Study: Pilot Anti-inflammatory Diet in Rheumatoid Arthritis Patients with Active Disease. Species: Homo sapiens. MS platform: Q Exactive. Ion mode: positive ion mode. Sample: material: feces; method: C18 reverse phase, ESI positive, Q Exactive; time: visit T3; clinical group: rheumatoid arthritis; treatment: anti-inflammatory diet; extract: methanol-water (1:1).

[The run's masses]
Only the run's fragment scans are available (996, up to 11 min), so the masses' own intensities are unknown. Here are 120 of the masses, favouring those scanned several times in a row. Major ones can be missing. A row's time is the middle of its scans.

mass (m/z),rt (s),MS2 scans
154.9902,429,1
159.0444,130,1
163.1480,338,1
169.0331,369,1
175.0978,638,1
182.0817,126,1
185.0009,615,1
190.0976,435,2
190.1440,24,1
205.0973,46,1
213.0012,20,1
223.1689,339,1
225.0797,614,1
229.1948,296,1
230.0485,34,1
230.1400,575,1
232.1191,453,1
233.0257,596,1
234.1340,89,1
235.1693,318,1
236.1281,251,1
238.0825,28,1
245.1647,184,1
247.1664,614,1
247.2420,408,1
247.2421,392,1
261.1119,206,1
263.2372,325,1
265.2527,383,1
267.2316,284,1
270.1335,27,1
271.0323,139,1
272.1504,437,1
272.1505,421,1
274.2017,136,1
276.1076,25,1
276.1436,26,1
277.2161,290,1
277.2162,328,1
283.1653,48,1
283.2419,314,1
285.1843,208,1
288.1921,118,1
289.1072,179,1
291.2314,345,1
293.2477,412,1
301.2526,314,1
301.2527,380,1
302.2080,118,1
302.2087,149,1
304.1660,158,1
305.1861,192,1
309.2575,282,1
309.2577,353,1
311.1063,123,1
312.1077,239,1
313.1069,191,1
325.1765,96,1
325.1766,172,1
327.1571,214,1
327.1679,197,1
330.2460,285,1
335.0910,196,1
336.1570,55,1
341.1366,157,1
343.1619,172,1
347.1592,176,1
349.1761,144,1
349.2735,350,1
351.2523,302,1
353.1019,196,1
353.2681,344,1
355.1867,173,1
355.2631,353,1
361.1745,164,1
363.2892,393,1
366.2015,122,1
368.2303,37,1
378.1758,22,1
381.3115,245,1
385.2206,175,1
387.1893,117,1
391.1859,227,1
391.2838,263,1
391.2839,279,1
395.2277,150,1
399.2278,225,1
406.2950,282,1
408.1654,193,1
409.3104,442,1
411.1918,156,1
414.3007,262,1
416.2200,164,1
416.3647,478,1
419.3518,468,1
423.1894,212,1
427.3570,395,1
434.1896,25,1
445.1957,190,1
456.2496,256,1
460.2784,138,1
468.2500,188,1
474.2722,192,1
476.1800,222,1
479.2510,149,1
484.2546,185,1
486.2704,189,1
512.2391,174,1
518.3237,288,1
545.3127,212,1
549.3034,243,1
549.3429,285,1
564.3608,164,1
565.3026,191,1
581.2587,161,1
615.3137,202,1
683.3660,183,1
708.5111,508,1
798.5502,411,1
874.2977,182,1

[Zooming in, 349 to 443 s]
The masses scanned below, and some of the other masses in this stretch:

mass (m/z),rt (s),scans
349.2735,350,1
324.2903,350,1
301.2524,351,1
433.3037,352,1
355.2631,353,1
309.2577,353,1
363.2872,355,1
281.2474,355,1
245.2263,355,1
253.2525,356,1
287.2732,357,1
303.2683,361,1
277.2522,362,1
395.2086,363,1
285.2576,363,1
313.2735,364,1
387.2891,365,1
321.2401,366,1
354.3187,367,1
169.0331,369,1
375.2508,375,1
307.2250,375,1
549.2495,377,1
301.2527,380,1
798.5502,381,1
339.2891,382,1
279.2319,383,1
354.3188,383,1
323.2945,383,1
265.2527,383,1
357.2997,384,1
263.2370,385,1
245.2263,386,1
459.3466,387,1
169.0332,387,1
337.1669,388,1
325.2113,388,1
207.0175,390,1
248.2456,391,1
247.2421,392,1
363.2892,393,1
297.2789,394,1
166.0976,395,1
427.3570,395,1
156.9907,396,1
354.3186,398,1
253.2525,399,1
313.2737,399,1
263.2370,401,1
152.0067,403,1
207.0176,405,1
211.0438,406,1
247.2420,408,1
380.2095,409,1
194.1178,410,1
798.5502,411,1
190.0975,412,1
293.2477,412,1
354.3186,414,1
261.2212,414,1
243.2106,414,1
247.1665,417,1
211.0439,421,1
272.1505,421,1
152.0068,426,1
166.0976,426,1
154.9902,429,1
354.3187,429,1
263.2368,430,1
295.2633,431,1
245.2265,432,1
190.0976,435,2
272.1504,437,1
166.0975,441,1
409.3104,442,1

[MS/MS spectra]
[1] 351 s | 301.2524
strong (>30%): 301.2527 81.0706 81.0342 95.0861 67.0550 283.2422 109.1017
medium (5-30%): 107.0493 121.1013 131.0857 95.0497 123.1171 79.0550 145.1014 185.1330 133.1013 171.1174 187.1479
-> Composition C21H33O+; not identified further. (p = 0.99).
Candidates, with the chance of each: 2-[(1E,8Z,11Z)-heptadeca-1,8,11-trienyl]furan, CCCCCC=CCC=CCCCCCC=Cc1ccco1 as [M+H]+, p=44%; 1,4-Epoxy-16-hydroxyheneicos-1,3,12,14-tetraene, CCCCCC(O)C=CC=CCCCCCCCc1ccco1 as [M+H-H2O]+, p=9%; other, p=47%
Assigned peaks: 67.0550 = C5H7+; 79.0550 = C6H7+; 81.0342 = C5H5O+; 81.0706 = C6H9+; 95.0497 = C6H7O+; 95.0861 = C7H11+; 107.0493 = C7H7O+; 109.1017 = C8H13+; 121.1013 = C9H13+; 123.1171 = C9H15+; 131.0857 = C10H11+; 133.1013 = C10H13+; 145.1014 = C11H13+; 171.1174 = C13H15+; 185.1330 = C14H17+; 187.1479 = C14H19+; 283.2422 = C21H31+ (loss of H2O); 301.2527 = C21H33O+ (precursor)

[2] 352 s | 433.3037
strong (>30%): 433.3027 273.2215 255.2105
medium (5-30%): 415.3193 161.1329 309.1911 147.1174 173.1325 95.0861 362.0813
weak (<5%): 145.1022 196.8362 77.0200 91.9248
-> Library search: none. No formula scored well. Small ions: 173.1325 C13H17+, 161.1329 C12H17+, 147.1174 C11H15+, 145.1022 C11H13+, 95.0861 C7H11+.

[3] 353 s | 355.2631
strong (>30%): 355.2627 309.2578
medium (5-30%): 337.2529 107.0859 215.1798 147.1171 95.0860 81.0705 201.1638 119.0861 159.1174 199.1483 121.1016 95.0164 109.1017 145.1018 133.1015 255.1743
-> Composition C24H35O2+; not identified further. (p = 1.00).
Assigned peaks: 81.0705 = C6H9+; 95.0860 = C7H11+; 107.0859 = C8H11+; 109.1017 = C8H13+; 119.0861 = C9H11+; 121.1016 = C9H13+; 133.1015 = C10H13+; 145.1018 = C11H13+; 147.1171 = C11H15+; 159.1174 = C12H15+; 199.1483 = C15H19+; 201.1638 = C15H21+; 215.1798 = C16H23+; 255.1743 = C18H23O+; 309.2578 = C23H33+ (loss of CH2O2); 337.2529 = C24H33O+ (loss of H2O); 355.2627 = C24H35O2+ (precursor)

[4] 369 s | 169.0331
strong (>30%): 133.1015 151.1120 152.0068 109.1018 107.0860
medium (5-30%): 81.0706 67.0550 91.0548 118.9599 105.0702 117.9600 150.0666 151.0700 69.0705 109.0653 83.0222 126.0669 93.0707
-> Best ion formula, uncertain: C3H6N4NaO3+. Much of the strong signal is not assigned to this ion.

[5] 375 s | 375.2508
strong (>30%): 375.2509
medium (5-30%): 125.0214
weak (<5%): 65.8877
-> A weak lead: MG 18:3, C21H36O4, [M+Na]+. This ion alone may not settle the call. (p = 0.52).
Assigned peaks: 125.0214 = C4H6NaO3+; 375.2509 = C21H36NaO4+ (precursor)

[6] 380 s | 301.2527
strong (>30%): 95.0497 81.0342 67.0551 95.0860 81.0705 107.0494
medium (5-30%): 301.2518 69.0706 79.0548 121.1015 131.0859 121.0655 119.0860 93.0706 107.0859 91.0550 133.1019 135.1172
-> Composition C21H33O+; not identified further. (p = 0.99).
Candidates, with the chance of each: 2-[(1E,8Z,11Z)-heptadeca-1,8,11-trienyl]furan, CCCCCC=CCC=CCCCCCC=Cc1ccco1 as [M+H]+, p=44%; 1,4-Epoxy-16-hydroxyheneicos-1,3,12,14-tetraene, CCCCCC(O)C=CC=CCCCCCCCc1ccco1 as [M+H-H2O]+, p=9%; other, p=47%
Assigned peaks: 67.0551 = C5H7+; 69.0706 = C5H9+; 79.0548 = C6H7+; 81.0342 = C5H5O+; 81.0705 = C6H9+; 91.0550 = C7H7+; 93.0706 = C7H9+; 95.0497 = C6H7O+; 95.0860 = C7H11+; 107.0494 = C7H7O+; 107.0859 = C8H11+; 119.0860 = C9H11+; 121.0655 = C8H9O+; 121.1015 = C9H13+; 131.0859 = C10H11+; 133.1019 = C10H13+; 135.1172 = C10H15+; 301.2518 = C21H33O+ (precursor)

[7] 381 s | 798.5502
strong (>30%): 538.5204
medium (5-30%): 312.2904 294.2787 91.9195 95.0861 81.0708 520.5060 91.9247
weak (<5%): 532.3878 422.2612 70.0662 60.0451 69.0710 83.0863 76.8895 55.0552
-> Ion C40H81NO12P+, likely [M+H]+ of C40H80NO12P; structure open. (p = 0.94).
Assigned peaks: 60.0451 = C2H6NO+; 69.0710 = C5H9+; 70.0662 = C4H8N+; 81.0708 = C6H9+; 83.0863 = C6H11+; 95.0861 = C7H11+; 294.2787 = C19H36NO+; 312.2904 = C19H38NO2+; 532.3878 = C28H54NO8+; 538.5204 = C34H68NO3+

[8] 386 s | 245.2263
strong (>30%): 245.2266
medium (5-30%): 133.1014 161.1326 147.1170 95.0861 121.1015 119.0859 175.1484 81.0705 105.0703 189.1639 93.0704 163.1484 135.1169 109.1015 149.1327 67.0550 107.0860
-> Composition C18H29+; not identified further. (p = 1.00).
Assigned peaks: 67.0550 = C5H7+; 81.0705 = C6H9+; 93.0704 = C7H9+; 95.0861 = C7H11+; 105.0703 = C8H9+; 107.0860 = C8H11+; 109.1015 = C8H13+; 119.0859 = C9H11+; 121.1015 = C9H13+; 133.1014 = C10H13+; 135.1169 = C10H15+; 147.1170 = C11H15+ (loss of C7H14); 149.1327 = C11H17+ (loss of C7H12); 161.1326 = C12H17+ (loss of C6H12); 163.1484 = C12H19+ (loss of C6H10); 175.1484 = C13H19+ (loss of C5H10); 189.1639 = C14H21+ (loss of C4H8); 245.2266 = C18H29+ (precursor)

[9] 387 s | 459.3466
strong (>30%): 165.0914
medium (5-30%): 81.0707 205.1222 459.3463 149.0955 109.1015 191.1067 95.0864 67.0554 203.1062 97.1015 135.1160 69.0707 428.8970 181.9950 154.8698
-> Ion C29H47O4+, likely [M+H]+ of C29H46O4; structure open. (p = 0.83).
Candidates for C29H46O4 [M+H]+, with the chance of each: CC(=CCCC(C)CCCC(C)CCCC1(C)CCc2c(C)c(O)c(C)c(C)c2O1)C(=O)O (in silico), p=9%; Cc1c(C)c2c(c(C=O)c1O)CCC(C)(C(=O)CCC(C)CCCC(C)CCCC(C)C)O2, p=7%; Cc1c(C)c2c(c(C)c1OCCCCC(=O)O)CCC(C)(C=CCC(C)CCCC(C)C)O2, p=4%; other, p=80%
Assigned peaks: 67.0554 = C5H7+; 69.0707 = C5H9+; 81.0707 = C6H9+; 95.0864 = C7H11+; 97.1015 = C7H13+; 109.1015 = C8H13+; 149.0955 = C10H13O+; 165.0914 = C10H13O2+; 191.1067 = C12H15O2+; 205.1222 = C13H17O2+; 459.3463 = C29H47O4+ (precursor)

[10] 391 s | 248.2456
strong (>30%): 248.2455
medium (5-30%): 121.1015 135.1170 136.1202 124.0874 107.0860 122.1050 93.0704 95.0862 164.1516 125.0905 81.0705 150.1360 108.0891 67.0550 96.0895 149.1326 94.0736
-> Composition C18H31+; not identified further. The selected precursor is its M+1 isotope peak.

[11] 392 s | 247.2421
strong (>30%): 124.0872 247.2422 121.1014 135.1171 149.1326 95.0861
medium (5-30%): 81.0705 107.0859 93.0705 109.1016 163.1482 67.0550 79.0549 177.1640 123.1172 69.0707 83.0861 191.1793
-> Composition C18H31+; not identified further. (p = 1.00).
Assigned peaks: 67.0550 = C5H7+; 69.0707 = C5H9+; 79.0549 = C6H7+; 81.0705 = C6H9+; 83.0861 = C6H11+; 93.0705 = C7H9+; 95.0861 = C7H11+; 107.0859 = C8H11+; 109.1016 = C8H13+; 121.1014 = C9H13+; 123.1172 = C9H15+; 135.1171 = C10H15+; 149.1326 = C11H17+ (loss of C7H14); 163.1482 = C12H19+ (loss of C6H12); 177.1640 = C13H21+ (loss of C5H10); 191.1793 = C14H23+ (loss of C4H8); 247.2422 = C18H31+ (precursor)

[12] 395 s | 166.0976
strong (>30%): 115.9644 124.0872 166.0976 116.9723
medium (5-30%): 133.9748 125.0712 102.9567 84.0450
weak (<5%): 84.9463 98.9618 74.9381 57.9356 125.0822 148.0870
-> Composition C8H12N3O+; not identified further. A better scan would help confirm this. Much of the strong signal is not assigned to this ion.

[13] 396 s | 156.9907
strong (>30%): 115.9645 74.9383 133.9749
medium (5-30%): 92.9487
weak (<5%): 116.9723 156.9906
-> Likely inorganic or metal-containing ion. (p = 0.80)

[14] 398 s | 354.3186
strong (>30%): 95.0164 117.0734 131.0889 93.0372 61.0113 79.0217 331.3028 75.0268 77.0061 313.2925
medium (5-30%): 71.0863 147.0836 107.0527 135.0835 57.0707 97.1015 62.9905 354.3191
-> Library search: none. No formula scored well. Small ions: 97.1015 C7H13+, 71.0863 C5H11+, 57.0707 C4H9+.

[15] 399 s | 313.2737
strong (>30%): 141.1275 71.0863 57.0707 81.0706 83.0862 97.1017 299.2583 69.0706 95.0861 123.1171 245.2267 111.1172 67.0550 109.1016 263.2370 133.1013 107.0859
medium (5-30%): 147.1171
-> Composition C19H37O3+; not identified further. (p = 1.00).
Assigned peaks: 57.0707 = C4H9+; 67.0550 = C5H7+; 69.0706 = C5H9+; 71.0863 = C5H11+; 81.0706 = C6H9+; 83.0862 = C6H11+; 95.0861 = C7H11+; 97.1017 = C7H13+; 107.0859 = C8H11+; 109.1016 = C8H13+; 111.1172 = C8H15+; 123.1171 = C9H15+; 133.1013 = C10H13+; 141.1275 = C9H17O+; 147.1171 = C11H15+; 245.2267 = C18H29+; 263.2370 = C18H31O+; 299.2583 = C18H35O3+ (loss of CH2)

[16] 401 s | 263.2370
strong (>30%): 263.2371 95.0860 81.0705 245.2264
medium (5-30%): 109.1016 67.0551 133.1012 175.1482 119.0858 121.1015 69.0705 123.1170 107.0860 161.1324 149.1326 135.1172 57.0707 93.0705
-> Composition C18H31O+; not identified further. (p = 1.00).
Assigned peaks: 57.0707 = C4H9+; 67.0551 = C5H7+; 69.0705 = C5H9+; 81.0705 = C6H9+; 93.0705 = C7H9+; 95.0860 = C7H11+; 107.0860 = C8H11+; 109.1016 = C8H13+; 119.0858 = C9H11+; 121.1015 = C9H13+; 123.1170 = C9H15+; 133.1012 = C10H13+; 135.1172 = C10H15+; 149.1326 = C11H17+; 161.1324 = C12H17+; 175.1482 = C13H19+ (loss of C5H12O); 245.2264 = C18H29+ (loss of H2O); 263.2371 = C18H31O+ (precursor)

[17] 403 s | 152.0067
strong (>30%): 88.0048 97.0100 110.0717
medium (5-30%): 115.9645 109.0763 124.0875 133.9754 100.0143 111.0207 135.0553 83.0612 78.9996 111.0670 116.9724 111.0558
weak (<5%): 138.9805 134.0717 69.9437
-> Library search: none. No formula scored well.

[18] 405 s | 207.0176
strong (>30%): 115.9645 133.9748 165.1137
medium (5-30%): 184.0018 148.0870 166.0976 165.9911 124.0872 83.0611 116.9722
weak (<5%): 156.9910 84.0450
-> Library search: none. No formula scored well. Small ions: 83.0611 C4H7N2+.

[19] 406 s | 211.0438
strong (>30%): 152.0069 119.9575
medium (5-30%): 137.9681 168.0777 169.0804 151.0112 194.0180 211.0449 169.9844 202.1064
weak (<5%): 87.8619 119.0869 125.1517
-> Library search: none. Tentative formulas, best first: C6H16BrN2O+ 0.18.

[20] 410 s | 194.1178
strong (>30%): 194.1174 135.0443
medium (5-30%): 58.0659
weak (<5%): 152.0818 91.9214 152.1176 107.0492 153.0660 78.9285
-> [M]+ of C11H16NO2; best candidate, uncertain: (4-carboxyphenyl)methyl-trimethylazanium, C[N+](C)(C)Cc1ccc(C(=O)O)cc1. (p = 0.57).
Candidates for C11H16NO2 [M]+, with the chance of each: (4-carboxyphenyl)methyl-trimethylazanium, C[N+](C)(C)Cc1ccc(C(=O)O)cc1, p=57%; (3-carboxyphenyl)methyl-trimethylazanium, C[N+](C)(C)Cc1cccc(C(=O)O)c1, p=6%; other, p=37%
Assigned peaks: 58.0659 = C3H8N+; 107.0492 = C7H7O+ (loss of C4H9NO); 135.0443 = C8H7O2+ (loss of C3H9N); 194.1174 = C11H16NO2+ (precursor)

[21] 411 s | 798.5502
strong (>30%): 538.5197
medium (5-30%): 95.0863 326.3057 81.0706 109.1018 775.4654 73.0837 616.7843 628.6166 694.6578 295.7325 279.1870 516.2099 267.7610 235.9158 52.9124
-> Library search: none. No formula scored well. Small ions: 109.1018 C8H13+, 95.0863 C7H11+, 81.0706 C6H9+.

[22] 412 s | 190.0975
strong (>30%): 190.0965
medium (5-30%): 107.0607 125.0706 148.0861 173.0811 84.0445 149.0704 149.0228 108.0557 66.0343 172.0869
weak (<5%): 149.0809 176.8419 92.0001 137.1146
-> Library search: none. No formula scored well. Mass differences fit H2O to 172.0869, C2H2O to 148.0861. Small ions: 172.0869 C10H10N3+, 108.0557 C5H6N3+, 107.0607 C6H7N2+, 84.0445 C4H6NO+, 66.0343 C4H4N+. Commonly read as 84.0445 (glutamate or glutamine fragment), though other structures fit.

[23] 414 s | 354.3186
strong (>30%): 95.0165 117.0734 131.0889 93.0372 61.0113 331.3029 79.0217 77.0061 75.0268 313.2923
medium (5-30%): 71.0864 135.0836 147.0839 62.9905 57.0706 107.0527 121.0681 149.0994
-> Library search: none. No formula scored well. Small ions: 71.0864 C5H11+, 57.0706 C4H9+.

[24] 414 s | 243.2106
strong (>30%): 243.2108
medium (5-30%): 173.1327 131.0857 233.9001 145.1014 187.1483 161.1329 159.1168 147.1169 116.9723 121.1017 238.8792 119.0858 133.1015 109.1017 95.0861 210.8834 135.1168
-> Composition C18H27+; not identified further. This ion alone may not settle the call. (p = 0.98).
Assigned peaks: 95.0861 = C7H11+; 109.1017 = C8H13+; 119.0858 = C9H11+; 121.1017 = C9H13+; 131.0857 = C10H11+; 133.1015 = C10H13+; 135.1168 = C10H15+; 145.1014 = C11H13+ (loss of C7H14); 147.1169 = C11H15+ (loss of C7H12); 159.1168 = C12H15+ (loss of C6H12); 161.1329 = C12H17+ (loss of C6H10); 173.1327 = C13H17+ (loss of C5H10); 187.1483 = C14H19+ (loss of C4H8); 243.2108 = C18H27+ (precursor)

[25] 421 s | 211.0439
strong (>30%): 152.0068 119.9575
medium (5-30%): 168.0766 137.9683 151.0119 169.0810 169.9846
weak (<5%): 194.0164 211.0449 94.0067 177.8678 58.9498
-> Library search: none. Tentative formulas, best first: C6H16BrN2O+ 0.19.

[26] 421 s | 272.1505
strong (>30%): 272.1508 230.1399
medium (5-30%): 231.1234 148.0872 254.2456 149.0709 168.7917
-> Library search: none. No formula scored well. Mass differences fit C2H2O to 230.1399. Small ions: 148.0872 C8H10N3+.

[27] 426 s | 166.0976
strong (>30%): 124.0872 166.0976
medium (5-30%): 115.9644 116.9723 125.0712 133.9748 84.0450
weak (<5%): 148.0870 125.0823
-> Ion C8H12N3O+, likely [M+H]+ of C8H11N3O; structure open. (p = 0.93).
Assigned peaks: 84.0450 = C4H6NO+ (loss of C4H6N2); 124.0872 = C6H10N3+ (loss of C2H2O); 125.0712 = C6H9N2O+ (loss of C2H3N); 166.0976 = C8H12N3O+ (precursor)

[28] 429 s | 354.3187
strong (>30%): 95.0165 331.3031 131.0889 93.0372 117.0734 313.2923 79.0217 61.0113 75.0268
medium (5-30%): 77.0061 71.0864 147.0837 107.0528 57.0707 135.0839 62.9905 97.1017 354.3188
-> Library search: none. No formula scored well. Small ions: 97.1017 C7H13+, 71.0864 C5H11+, 57.0707 C4H9+.

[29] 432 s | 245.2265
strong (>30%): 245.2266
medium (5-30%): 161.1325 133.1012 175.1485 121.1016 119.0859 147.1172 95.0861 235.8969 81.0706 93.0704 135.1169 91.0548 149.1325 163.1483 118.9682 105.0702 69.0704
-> Composition C18H29+; not identified further. (p = 1.00).
Candidates for C18H30O [M+H-H2O]+, with the chance of each: octadeca-7,9,12,15-tetraen-6-ol, CCC=CCC=CCC=CC=CC(O)CCCCC, p=44%; octadeca-3,6,10,12-tetraen-9-ol, CCC=CCC=CCC(O)C=CC=CCCCCC, p=6%; octadeca-4,6,9,12-tetraen-3-ol, CCCCCC=CCC=CCC=CC=CC(O)CC, p=4%; other, p=46%
Assigned peaks: 69.0704 = C5H9+; 81.0706 = C6H9+; 91.0548 = C7H7+; 93.0704 = C7H9+; 95.0861 = C7H11+; 105.0702 = C8H9+; 119.0859 = C9H11+; 121.1016 = C9H13+; 133.1012 = C10H13+; 135.1169 = C10H15+; 147.1172 = C11H15+ (loss of C7H14); 149.1325 = C11H17+ (loss of C7H12); 161.1325 = C12H17+ (loss of C6H12); 163.1483 = C12H19+ (loss of C6H10); 175.1485 = C13H19+ (loss of C5H10); 245.2266 = C18H29+ (precursor)

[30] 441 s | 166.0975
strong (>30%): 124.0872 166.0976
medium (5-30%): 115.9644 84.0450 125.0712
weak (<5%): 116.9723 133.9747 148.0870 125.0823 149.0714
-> Composition C8H12N3O+; not identified further. (p = 1.00). Likely class: Organonitrogen compounds.
Assigned peaks: 84.0450 = C4H6NO+ (loss of C4H6N2); 124.0872 = C6H10N3+ (loss of C2H2O); 125.0712 = C6H9N2O+ (loss of C2H3N); 166.0976 = C8H12N3O+ (precursor)

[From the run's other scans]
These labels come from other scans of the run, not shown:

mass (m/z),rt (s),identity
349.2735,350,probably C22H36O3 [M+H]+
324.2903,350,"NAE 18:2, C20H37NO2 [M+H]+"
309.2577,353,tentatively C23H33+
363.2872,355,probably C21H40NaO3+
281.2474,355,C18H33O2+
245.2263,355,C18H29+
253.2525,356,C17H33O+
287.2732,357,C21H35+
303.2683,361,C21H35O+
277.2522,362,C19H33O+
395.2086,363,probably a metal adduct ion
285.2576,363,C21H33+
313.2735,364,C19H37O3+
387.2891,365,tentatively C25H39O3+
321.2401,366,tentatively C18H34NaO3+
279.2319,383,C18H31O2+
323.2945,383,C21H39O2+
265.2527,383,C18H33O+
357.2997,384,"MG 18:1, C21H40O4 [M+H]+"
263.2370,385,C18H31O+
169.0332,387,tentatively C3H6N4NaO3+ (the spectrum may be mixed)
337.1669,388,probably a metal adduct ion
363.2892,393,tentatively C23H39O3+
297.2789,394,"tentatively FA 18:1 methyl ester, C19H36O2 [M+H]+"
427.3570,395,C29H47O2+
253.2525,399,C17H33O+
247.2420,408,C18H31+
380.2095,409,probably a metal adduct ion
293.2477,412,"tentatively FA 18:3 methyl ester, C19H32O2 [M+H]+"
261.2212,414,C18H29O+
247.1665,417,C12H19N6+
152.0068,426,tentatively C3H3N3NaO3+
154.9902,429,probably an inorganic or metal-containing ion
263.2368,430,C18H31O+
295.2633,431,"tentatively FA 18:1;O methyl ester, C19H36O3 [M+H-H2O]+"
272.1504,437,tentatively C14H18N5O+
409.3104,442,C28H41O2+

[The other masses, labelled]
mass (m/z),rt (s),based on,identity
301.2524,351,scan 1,C21H33O+
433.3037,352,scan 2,unknown
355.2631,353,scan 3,C24H35O2+
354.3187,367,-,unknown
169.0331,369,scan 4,tentatively C3H6N4NaO3+ (the spectrum may be mixed)
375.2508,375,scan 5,"tentatively MG 18:3, C21H36O4 [M+Na]+"
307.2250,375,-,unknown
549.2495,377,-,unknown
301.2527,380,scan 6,C21H33O+
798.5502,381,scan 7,probably C40H80NO12P [M+H]+
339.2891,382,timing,probably [M+H-H2O]+ of the molecule that gives 357.2997 (MG 18:1)
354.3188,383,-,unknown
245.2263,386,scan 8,C18H29+
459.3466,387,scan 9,probably C29H46O4 [M+H]+
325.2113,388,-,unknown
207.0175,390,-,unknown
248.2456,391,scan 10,perhaps an isotope peak of C18H31+
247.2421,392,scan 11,C18H31+
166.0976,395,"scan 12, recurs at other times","probably C8H12N3O+ (the spectrum may be mixed) (perhaps background, or a peak's tail)"
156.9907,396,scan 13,probably an inorganic or metal-containing ion
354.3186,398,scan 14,unknown
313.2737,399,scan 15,C19H37O3+
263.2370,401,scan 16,C18H31O+
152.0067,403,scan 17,unknown
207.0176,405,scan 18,unknown
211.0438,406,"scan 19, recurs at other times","unknown (perhaps background, or a peak's tail)"
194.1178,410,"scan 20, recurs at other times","tentatively (4-carboxyphenyl)methyl-trimethylazanium, C11H16NO2 [M]+, usually a lab contaminant (perhaps background, or a peak's tail)"
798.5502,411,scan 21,unknown
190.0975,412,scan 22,unknown
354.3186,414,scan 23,unknown
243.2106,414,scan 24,probably C18H27+
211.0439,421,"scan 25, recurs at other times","unknown (perhaps background, or a peak's tail)"
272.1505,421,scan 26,unknown
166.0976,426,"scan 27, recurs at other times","probably C8H11N3O [M+H]+ (perhaps background, or a peak's tail)"
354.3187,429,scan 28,unknown
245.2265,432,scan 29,C18H29+
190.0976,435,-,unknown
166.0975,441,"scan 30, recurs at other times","C8H12N3O+ (perhaps background, or a peak's tail)"

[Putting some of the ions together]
- At 384 s, 2 masses probably come from one molecule, MG 18:1 (C21H40O4): 357.2997 [M+H]+ and 339.2891 [M+H-H2O]+.